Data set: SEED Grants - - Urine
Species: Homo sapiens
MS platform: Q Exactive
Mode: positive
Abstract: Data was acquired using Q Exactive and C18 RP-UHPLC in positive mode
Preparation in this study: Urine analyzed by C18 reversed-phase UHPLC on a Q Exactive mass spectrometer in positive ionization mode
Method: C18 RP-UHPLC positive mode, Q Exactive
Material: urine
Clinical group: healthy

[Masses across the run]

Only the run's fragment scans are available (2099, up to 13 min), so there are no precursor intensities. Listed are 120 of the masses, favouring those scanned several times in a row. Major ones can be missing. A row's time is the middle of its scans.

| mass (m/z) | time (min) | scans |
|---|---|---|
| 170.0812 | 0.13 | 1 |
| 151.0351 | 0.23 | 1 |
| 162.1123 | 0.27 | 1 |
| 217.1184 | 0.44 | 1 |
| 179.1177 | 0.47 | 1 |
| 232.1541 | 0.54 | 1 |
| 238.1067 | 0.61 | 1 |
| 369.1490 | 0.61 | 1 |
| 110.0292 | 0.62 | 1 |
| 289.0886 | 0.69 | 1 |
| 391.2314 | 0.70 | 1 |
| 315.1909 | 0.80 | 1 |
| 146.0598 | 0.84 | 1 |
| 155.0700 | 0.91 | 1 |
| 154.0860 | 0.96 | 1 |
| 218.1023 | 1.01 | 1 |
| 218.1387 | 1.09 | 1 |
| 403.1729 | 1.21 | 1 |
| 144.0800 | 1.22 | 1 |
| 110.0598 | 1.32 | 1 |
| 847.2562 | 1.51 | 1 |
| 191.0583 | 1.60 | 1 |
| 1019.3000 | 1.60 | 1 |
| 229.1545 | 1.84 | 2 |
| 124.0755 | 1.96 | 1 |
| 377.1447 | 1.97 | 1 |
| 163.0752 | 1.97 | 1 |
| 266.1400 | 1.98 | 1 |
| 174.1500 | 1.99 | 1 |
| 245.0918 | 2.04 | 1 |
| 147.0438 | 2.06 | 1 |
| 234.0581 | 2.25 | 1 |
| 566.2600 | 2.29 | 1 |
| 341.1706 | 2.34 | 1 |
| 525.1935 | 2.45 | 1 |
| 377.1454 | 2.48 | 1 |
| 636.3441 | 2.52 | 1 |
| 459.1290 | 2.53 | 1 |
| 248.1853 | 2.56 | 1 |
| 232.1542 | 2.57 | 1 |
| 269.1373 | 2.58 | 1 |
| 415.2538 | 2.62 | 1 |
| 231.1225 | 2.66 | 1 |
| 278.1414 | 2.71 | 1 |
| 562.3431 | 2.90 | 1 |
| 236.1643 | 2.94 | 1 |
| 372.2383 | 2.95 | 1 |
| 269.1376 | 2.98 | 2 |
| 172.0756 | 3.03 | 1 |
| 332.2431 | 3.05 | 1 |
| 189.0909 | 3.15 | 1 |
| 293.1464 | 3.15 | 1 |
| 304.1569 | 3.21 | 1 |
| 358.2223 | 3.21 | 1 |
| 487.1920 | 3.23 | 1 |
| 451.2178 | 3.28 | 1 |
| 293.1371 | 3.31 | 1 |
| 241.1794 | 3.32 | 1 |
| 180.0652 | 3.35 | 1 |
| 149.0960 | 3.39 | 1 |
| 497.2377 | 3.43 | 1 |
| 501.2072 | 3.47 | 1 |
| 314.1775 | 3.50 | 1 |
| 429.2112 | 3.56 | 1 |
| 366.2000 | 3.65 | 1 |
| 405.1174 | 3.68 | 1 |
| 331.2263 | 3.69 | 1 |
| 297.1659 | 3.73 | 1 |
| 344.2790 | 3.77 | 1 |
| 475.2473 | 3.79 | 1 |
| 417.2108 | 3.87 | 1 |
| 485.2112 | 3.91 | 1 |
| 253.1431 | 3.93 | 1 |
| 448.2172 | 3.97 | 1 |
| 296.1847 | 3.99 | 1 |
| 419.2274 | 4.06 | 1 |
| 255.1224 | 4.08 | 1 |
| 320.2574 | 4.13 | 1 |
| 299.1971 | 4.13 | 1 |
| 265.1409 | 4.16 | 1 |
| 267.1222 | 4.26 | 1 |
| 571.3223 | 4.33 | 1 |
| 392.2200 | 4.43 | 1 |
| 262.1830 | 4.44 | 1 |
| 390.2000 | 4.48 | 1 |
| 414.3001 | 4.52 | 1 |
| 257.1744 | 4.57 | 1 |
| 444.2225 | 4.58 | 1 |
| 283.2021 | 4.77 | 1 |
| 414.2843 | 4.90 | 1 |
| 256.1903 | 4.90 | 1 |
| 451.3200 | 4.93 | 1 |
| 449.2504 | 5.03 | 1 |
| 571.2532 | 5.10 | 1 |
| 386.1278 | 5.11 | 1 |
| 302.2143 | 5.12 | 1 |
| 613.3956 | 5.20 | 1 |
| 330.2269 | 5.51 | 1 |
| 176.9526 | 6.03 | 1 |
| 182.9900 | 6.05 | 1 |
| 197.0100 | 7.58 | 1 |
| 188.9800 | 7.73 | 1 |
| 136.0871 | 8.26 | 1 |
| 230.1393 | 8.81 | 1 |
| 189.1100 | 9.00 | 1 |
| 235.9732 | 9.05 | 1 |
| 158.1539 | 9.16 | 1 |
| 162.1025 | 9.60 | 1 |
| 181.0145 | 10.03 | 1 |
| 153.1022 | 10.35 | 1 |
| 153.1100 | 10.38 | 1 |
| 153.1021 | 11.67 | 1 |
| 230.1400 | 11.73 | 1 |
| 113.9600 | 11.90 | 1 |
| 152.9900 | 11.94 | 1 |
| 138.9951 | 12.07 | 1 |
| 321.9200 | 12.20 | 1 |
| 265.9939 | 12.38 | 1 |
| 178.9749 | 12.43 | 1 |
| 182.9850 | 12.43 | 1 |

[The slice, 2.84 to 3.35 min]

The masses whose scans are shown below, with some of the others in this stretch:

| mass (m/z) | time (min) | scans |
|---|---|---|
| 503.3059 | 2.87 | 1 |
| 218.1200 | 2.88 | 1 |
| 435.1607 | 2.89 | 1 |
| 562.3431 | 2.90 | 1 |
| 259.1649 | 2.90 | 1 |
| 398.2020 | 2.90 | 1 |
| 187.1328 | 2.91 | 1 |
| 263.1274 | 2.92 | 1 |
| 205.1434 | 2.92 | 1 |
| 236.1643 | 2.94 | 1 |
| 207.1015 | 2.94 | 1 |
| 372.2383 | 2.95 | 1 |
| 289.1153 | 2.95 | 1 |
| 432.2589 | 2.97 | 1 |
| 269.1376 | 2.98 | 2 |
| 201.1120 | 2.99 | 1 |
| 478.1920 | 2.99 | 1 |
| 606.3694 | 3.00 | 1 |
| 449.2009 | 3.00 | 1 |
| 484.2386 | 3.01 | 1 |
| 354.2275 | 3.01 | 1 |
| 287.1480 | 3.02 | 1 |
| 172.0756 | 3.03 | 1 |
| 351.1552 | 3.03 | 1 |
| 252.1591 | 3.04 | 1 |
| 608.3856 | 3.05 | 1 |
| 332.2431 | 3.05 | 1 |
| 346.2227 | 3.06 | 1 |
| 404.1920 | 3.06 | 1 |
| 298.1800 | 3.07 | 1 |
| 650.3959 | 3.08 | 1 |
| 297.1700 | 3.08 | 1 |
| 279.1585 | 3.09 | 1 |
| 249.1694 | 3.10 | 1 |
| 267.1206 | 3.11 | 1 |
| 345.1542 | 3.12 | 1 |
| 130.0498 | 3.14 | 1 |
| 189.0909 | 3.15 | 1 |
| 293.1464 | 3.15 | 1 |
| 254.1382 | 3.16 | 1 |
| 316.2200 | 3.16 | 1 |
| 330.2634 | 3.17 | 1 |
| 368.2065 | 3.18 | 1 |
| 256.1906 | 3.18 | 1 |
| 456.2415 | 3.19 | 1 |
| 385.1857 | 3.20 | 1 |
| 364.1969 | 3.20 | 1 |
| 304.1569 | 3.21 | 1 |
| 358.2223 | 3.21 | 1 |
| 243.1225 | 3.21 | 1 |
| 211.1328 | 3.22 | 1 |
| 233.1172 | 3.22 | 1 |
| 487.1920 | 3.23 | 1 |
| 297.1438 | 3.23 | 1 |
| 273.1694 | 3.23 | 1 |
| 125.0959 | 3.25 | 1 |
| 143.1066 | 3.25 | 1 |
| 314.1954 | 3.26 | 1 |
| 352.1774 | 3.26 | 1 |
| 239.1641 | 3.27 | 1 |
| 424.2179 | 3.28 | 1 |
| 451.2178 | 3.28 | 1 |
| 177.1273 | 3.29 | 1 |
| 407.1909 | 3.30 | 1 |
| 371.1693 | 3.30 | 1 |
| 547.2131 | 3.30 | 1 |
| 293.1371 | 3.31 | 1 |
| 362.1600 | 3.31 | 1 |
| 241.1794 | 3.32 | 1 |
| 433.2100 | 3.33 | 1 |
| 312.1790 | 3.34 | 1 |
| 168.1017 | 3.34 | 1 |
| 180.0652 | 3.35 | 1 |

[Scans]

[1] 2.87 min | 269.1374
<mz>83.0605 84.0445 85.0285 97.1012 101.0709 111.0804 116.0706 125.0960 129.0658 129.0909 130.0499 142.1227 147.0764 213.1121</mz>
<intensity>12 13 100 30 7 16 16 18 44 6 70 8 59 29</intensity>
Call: Best ion formula, uncertain: C14H21O5+. The call may need more than this one scan. Some main peaks are unassigned, so the spectrum may be mixed.

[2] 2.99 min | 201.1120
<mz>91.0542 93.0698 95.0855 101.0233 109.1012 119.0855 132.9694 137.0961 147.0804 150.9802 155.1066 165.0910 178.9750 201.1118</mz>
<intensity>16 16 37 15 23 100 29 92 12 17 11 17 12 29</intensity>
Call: Composition C10H17O4+; not identified further. May be an in-source fragment.

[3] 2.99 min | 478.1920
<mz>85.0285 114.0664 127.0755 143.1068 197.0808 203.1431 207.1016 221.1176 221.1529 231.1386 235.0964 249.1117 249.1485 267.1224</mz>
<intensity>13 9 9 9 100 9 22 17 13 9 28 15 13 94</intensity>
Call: C20H32NO12+; most likely C20H28O12 as [M+NH4]+. No structure assigned. This scan alone may not settle the call.

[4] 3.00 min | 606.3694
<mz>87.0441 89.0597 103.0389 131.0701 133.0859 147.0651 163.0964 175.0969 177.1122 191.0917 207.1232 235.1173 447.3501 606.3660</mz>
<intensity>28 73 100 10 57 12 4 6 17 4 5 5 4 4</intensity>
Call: C26H56NO14+; most likely C26H52O14 as [M+NH4]+. No structure assigned.
Ranked candidates for C26H52O14 [M+NH4]+: CCOC(=O)COCCOCCOCCOCCOCCOCCOCCOCCOCCOCCOCCO (in silico) 0.11 | COC(=O)CCOCCOCCOCCOCCOCCOCCOCCOCCOCCOCCOCCO 0.06 | none of these 0.83

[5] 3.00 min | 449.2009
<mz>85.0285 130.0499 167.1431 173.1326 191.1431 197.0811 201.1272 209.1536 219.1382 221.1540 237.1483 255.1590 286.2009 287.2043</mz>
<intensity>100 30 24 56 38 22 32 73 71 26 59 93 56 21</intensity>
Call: C20H33O11+; most likely C20H32O11 as [M+H]+. No structure assigned.

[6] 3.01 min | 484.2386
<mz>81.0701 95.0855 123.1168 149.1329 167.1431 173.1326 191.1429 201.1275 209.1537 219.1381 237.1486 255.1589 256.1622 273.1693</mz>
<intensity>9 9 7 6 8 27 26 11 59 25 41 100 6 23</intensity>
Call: C20H38NO12+; most likely C20H34O12 as [M+NH4]+. No structure assigned. Likely class: Fatty Acyls.

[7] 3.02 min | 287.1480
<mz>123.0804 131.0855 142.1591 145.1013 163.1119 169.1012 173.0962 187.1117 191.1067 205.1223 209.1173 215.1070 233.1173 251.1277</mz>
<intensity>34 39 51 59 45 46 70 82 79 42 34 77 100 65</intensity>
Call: C14H23O6+; most likely C14H22O6 as [M+H]+. No structure assigned.

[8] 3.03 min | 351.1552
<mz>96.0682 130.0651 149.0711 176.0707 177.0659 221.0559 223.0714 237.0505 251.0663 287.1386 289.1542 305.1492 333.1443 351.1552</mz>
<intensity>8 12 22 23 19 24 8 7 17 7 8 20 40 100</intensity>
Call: Composition C17H23N2O6+; not identified further.

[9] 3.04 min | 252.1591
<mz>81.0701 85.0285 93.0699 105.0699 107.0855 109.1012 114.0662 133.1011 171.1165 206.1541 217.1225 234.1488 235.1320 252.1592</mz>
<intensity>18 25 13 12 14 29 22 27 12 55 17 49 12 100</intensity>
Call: Composition C14H22NO3+; not identified further.

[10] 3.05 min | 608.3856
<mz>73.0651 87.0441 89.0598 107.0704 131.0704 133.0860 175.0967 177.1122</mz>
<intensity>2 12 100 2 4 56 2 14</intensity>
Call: Formula C26H54O14, ion [M+NH4]+. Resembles HO-PEG13-OH (OCCOCCOCCOCCOCCOCCOCCOCCOCCOCCOCCOCCOCCO) but not peak for peak; possibly an isomer.

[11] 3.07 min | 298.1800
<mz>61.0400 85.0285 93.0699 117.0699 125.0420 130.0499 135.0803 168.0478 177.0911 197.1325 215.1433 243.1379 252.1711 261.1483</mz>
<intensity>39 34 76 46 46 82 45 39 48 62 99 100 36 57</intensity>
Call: Best ion formula, uncertain: C19H24NO2+.
Ranked candidates for C19H23NO2 [M+H]+: Minamestane, CC12C=CC(=O)C(N)=C1C=CC1C2CCC2(C)C(=O)CCC12 0.33 | none of these 0.67

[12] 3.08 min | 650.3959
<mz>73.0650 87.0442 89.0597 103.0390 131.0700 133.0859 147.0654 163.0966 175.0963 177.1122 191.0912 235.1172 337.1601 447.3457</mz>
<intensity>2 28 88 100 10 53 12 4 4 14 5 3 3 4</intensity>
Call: C28H60NO15+; most likely C28H56O15 as [M+NH4]+. No structure assigned. Likely class: Carboxylic acids and derivatives.
Ranked candidates for C28H56O15 [M+NH4]+: CCOC(=O)COCCOCCOCCOCCOCCOCCOCCOCCOCCOCCOCCOCCO (in silico) 0.06 | COC(=O)CCOCCOCCOCCOCCOCCOCCOCCOCCOCCOCCOCCOCCO 0.04 | none of these 0.90

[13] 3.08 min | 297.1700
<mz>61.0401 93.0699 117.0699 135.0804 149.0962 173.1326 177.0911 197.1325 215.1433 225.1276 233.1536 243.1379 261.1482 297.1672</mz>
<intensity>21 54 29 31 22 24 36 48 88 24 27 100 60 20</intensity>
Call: Composition C16H25O5+; not identified further.

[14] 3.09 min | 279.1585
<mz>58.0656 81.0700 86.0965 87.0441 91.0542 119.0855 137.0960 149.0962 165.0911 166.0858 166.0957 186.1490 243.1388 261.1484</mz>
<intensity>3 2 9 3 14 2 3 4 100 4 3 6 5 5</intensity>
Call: C16H23O4+; most likely C16H22O4 as [M+H]+. No structure assigned.
Ranked candidates for C16H22O4 [M+H]+: alpha-Cehc, Cc1c(C)c2c(c(C)c1O)CCC(C)(CCC(=O)O)O2 0.21 | Cc1c(C)c2c(c(C)c1O)CC(CC(=O)O)C(C)(C)O2 0.15 | CCC1(C(=O)OC)CCc2c(C)c(O)c(C)c(C)c2O1 0.04 | alpha-tocopheronolactone, Cc1c(C)c(O)c(CCC2(C)CCC(=O)O2)c(C)c1O 0.04 | CCOC(=O)C1(C)CCc2c(C)c(O)c(C)c(C)c2O1 0.03 | none of these 0.53

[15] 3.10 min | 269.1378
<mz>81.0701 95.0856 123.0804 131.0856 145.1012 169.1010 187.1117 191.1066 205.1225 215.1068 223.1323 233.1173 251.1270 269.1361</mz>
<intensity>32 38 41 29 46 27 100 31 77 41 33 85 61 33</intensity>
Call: Appears at about the same time as scan 7, and together they fit one molecule, C14H22O6, as [M+H]+ there and [M+H-H2O]+ here. That would make the ion C14H21O5+.

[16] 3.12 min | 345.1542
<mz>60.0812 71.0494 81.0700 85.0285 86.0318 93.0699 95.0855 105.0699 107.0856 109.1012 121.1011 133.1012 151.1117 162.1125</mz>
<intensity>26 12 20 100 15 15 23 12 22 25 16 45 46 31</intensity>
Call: C16H25O8+; most likely C16H24O8 as [M+H]+. No structure assigned.

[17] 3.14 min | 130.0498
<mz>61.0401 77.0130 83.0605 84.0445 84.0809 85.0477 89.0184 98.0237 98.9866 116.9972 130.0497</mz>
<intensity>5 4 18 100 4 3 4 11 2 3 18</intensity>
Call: Losses from the precursor: CH4O to 98.0237, CH2O2 to 84.0445. C5H8NO3+; most likely C5H7NO3 as [M+H]+. No structure assigned.
Ranked candidates: Pyroglutamic acid, O=C1CCC(C(=O)O)N1 as [M+H]+ 0.35 | 3,4-dihydro-2H-1,4-oxazine-3-carboxylic acid, O=C(O)C1COC=CN1 as [M+H]+ 0.06 | 4-hydroxy-2,3-dihydro-1H-pyrrole-2-carboxylic acid, O=C(O)C1CC(O)=CN1 as [M+H]+ 0.05 | glutamic acid, NC(CCC(=O)O)C(=O)O as [M+H-H2O]+ 0.05 | none of these 0.49

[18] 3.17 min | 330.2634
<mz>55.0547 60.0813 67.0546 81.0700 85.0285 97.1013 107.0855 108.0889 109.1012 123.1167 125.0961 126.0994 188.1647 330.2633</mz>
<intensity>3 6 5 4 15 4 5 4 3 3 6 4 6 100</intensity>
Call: Composition C18H36NO4+; not identified further.

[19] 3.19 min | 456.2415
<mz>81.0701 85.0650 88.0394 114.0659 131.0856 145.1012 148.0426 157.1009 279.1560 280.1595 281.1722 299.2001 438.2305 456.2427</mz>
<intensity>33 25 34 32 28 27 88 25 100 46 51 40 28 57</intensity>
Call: Losses from the precursor: H2O to 438.2305. Composition C23H38NO6S+; not identified further.

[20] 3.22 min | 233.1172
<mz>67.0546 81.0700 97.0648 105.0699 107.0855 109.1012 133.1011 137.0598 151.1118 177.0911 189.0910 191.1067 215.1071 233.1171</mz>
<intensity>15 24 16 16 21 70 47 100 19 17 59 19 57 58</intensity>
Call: Composition C14H17O3+; not identified further.

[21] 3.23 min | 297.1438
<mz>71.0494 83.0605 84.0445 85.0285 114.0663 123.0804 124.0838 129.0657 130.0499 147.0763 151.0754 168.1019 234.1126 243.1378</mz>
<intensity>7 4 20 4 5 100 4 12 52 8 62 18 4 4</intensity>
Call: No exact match. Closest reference: a known compound, NC(=O)CCC(NC(=O)CCc1ccccc1)C(=O)O ([M+H]+ 279.1339), shifted by +18.0106 (+H2O). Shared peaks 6, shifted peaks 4. That gives C14H21N2O5+. Most simply water added: a hydrated form, or a less dehydrated ion of the same compound, position undetermined. The formula is firmer than the structure.

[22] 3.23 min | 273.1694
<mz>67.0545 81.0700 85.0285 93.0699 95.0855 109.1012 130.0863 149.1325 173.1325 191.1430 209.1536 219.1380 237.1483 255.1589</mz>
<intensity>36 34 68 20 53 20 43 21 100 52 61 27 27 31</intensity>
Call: Losses from the precursor: H2O to 255.1589, 2 H2O to 237.1483, 3 H2O to 219.1380, CH2O2 + H2O to 209.1536. By mass alone: 149.1325 C11H17+, 95.0855 C7H11+, 85.0285 C4H5O2+, 81.0700 C6H9+, 67.0545 C5H7+.

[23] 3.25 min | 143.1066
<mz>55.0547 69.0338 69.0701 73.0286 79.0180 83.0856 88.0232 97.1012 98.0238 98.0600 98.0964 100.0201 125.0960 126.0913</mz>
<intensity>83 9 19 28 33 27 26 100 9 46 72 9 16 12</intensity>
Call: C8H15O2+; most likely C8H14O2 as [M+H]+. No structure assigned.

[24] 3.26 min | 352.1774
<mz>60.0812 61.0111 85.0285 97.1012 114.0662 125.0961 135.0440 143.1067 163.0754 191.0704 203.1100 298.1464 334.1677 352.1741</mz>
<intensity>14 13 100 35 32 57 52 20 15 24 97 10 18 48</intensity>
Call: Losses from the precursor: H2O to 334.1677, 3 H2O to 298.1464. By mass alone: 143.1067 C8H15O2+, 125.0961 C8H13O+, 97.1012 C7H13+, 85.0285 C4H5O2+. Commonly read as 85.0285 (the acylcarnitine marker), though other structures fit. Candidate ion formulas, none certain: C15H30NO6S+ 0.82. Top candidate: [M+H]+ of C15H29NO6S.

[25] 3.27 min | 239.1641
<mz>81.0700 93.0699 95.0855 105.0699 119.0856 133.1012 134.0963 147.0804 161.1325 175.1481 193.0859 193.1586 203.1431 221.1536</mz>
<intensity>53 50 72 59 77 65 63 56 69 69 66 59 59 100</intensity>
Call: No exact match. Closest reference: 5-hydroxyculmorin, CC1(C)C(O)CCC2(C)C3C(O)CC2(C)C(O)C31 ([M+H-H2O]+ 237.1849), shifted by +1.9793 (+O -CH2). 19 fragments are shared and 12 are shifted. Ion formula C14H23O3+. The scaffold is a hypothesis.

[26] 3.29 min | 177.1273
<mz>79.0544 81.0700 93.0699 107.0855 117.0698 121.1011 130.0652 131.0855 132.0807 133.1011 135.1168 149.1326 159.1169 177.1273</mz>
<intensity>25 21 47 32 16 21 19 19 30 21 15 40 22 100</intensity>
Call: Composition C12H17O+; not identified further.

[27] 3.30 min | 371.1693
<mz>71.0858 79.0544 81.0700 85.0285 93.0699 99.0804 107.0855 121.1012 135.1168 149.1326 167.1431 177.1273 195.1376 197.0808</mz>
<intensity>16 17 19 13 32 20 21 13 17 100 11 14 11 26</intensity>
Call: Composition C18H27O8+; not identified further. This ion alone may not settle the call.

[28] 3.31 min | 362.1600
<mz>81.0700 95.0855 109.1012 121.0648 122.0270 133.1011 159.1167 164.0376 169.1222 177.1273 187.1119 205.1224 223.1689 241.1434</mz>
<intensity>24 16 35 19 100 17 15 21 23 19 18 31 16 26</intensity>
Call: By mass alone: 169.1222 C10H17O2+, 133.1011 C10H13+, 121.0648 C8H9O+, 109.1012 C8H13+, 81.0700 C6H9+.

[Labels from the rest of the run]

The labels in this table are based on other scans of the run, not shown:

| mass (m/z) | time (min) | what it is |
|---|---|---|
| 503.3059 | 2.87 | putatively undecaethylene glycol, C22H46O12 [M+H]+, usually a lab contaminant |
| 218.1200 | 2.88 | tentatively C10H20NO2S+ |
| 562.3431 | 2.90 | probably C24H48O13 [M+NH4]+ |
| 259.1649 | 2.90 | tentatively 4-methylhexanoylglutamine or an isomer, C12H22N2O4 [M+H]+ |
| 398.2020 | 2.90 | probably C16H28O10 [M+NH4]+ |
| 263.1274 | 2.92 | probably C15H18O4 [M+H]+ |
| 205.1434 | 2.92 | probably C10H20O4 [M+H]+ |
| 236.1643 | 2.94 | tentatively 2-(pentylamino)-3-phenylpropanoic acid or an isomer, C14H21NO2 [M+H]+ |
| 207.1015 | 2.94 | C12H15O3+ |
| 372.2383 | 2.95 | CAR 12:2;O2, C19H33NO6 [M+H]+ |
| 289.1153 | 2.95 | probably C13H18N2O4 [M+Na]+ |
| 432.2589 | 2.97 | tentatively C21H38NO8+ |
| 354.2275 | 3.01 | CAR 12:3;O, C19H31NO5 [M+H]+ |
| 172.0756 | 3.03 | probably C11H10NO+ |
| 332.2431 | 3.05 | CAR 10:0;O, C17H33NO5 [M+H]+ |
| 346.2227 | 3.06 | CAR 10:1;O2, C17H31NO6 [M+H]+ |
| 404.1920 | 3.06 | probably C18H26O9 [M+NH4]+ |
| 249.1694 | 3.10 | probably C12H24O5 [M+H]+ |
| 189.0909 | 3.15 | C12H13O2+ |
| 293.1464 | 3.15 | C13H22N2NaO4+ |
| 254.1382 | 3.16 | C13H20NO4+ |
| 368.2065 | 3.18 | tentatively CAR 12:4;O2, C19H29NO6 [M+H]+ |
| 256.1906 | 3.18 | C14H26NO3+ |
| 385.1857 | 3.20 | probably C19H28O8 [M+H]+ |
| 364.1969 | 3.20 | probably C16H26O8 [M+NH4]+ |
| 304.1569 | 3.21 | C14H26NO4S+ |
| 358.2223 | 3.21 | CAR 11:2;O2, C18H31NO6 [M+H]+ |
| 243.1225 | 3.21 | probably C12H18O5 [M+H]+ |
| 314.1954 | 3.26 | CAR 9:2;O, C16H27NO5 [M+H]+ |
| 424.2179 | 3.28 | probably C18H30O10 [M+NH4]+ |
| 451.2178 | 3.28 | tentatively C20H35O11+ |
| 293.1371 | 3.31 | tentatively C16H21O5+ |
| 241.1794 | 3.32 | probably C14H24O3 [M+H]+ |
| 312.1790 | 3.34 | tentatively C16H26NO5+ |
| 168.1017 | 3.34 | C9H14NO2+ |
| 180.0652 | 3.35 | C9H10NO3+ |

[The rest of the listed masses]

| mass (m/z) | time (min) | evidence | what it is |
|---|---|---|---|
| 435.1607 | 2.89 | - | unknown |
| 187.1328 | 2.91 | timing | probably [M+H-H2O]+ of the molecule that gives 205.1434 (C10H20O4) |
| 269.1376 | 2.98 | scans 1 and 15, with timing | probably [M+H-H2O]+ of the molecule that gives 287.1480 (C14H22O6) |
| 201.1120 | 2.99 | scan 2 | C10H17O4+ |
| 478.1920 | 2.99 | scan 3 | probably C20H28O12 [M+NH4]+ |
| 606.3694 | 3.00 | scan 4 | probably C26H52O14 [M+NH4]+ |
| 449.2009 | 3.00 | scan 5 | probably C20H32O11 [M+H]+ |
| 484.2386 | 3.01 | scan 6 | probably C20H34O12 [M+NH4]+ |
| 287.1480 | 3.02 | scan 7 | probably C14H22O6 [M+H]+ |
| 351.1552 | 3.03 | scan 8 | C17H23N2O6+ |
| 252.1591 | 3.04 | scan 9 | C14H22NO3+ |
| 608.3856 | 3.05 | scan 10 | tentatively HO-PEG13-OH or an isomer, C26H54O14 [M+NH4]+, usually a lab contaminant |
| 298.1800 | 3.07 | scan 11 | tentatively C19H24NO2+ |
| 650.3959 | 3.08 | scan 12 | probably C28H56O15 [M+NH4]+ |
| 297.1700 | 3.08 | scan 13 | C16H25O5+ |
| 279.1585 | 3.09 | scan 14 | probably C16H22O4 [M+H]+ |
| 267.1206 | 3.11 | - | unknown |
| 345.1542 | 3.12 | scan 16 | probably C16H24O8 [M+H]+ |
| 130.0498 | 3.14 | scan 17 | probably C5H7NO3 [M+H]+ |
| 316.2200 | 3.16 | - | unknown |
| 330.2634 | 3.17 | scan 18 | C18H36NO4+ |
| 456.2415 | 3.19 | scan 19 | C23H38NO6S+ |
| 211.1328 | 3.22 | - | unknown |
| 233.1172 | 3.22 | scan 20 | C14H17O3+ |
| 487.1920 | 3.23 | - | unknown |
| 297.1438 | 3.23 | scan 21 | C14H21N2O5+ |
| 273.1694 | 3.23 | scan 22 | unknown |
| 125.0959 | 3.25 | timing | probably [M+H-H2O]+ of the molecule that gives 143.1066 (C8H14O2) |
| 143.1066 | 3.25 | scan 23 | probably C8H14O2 [M+H]+ |
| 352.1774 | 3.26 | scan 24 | unknown |
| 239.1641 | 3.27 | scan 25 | C14H23O3+ |
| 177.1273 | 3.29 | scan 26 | C12H17O+ |
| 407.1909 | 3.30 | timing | probably [M+H]+ of the molecule that gives 424.2179 (C18H30O10) |
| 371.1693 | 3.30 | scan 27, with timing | probably [M+H-2H2O]+ of the molecule that gives 424.2179 (C18H30O10) |
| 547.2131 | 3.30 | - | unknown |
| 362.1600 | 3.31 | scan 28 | unknown |
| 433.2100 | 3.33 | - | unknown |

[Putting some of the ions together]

- At 2.92 min, 2 masses probably come from one molecule, C10H20O4: 205.1434 [M+H]+ and 187.1328 [M+H-H2O]+.
- At 3.02 min, 2 masses probably come from one molecule, C14H22O6: 287.1480 [M+H]+ and 269.1376 [M+H-H2O]+.
- At 3.25 min, 2 masses probably come from one molecule, C8H14O2: 143.1066 [M+H]+ and 125.0959 [M+H-H2O]+.
- At 3.28 min, 3 masses probably come from one molecule, C18H30O10: 424.2179 [M+NH4]+, 407.1909 [M+H]+ and 371.1693 [M+H-2H2O]+.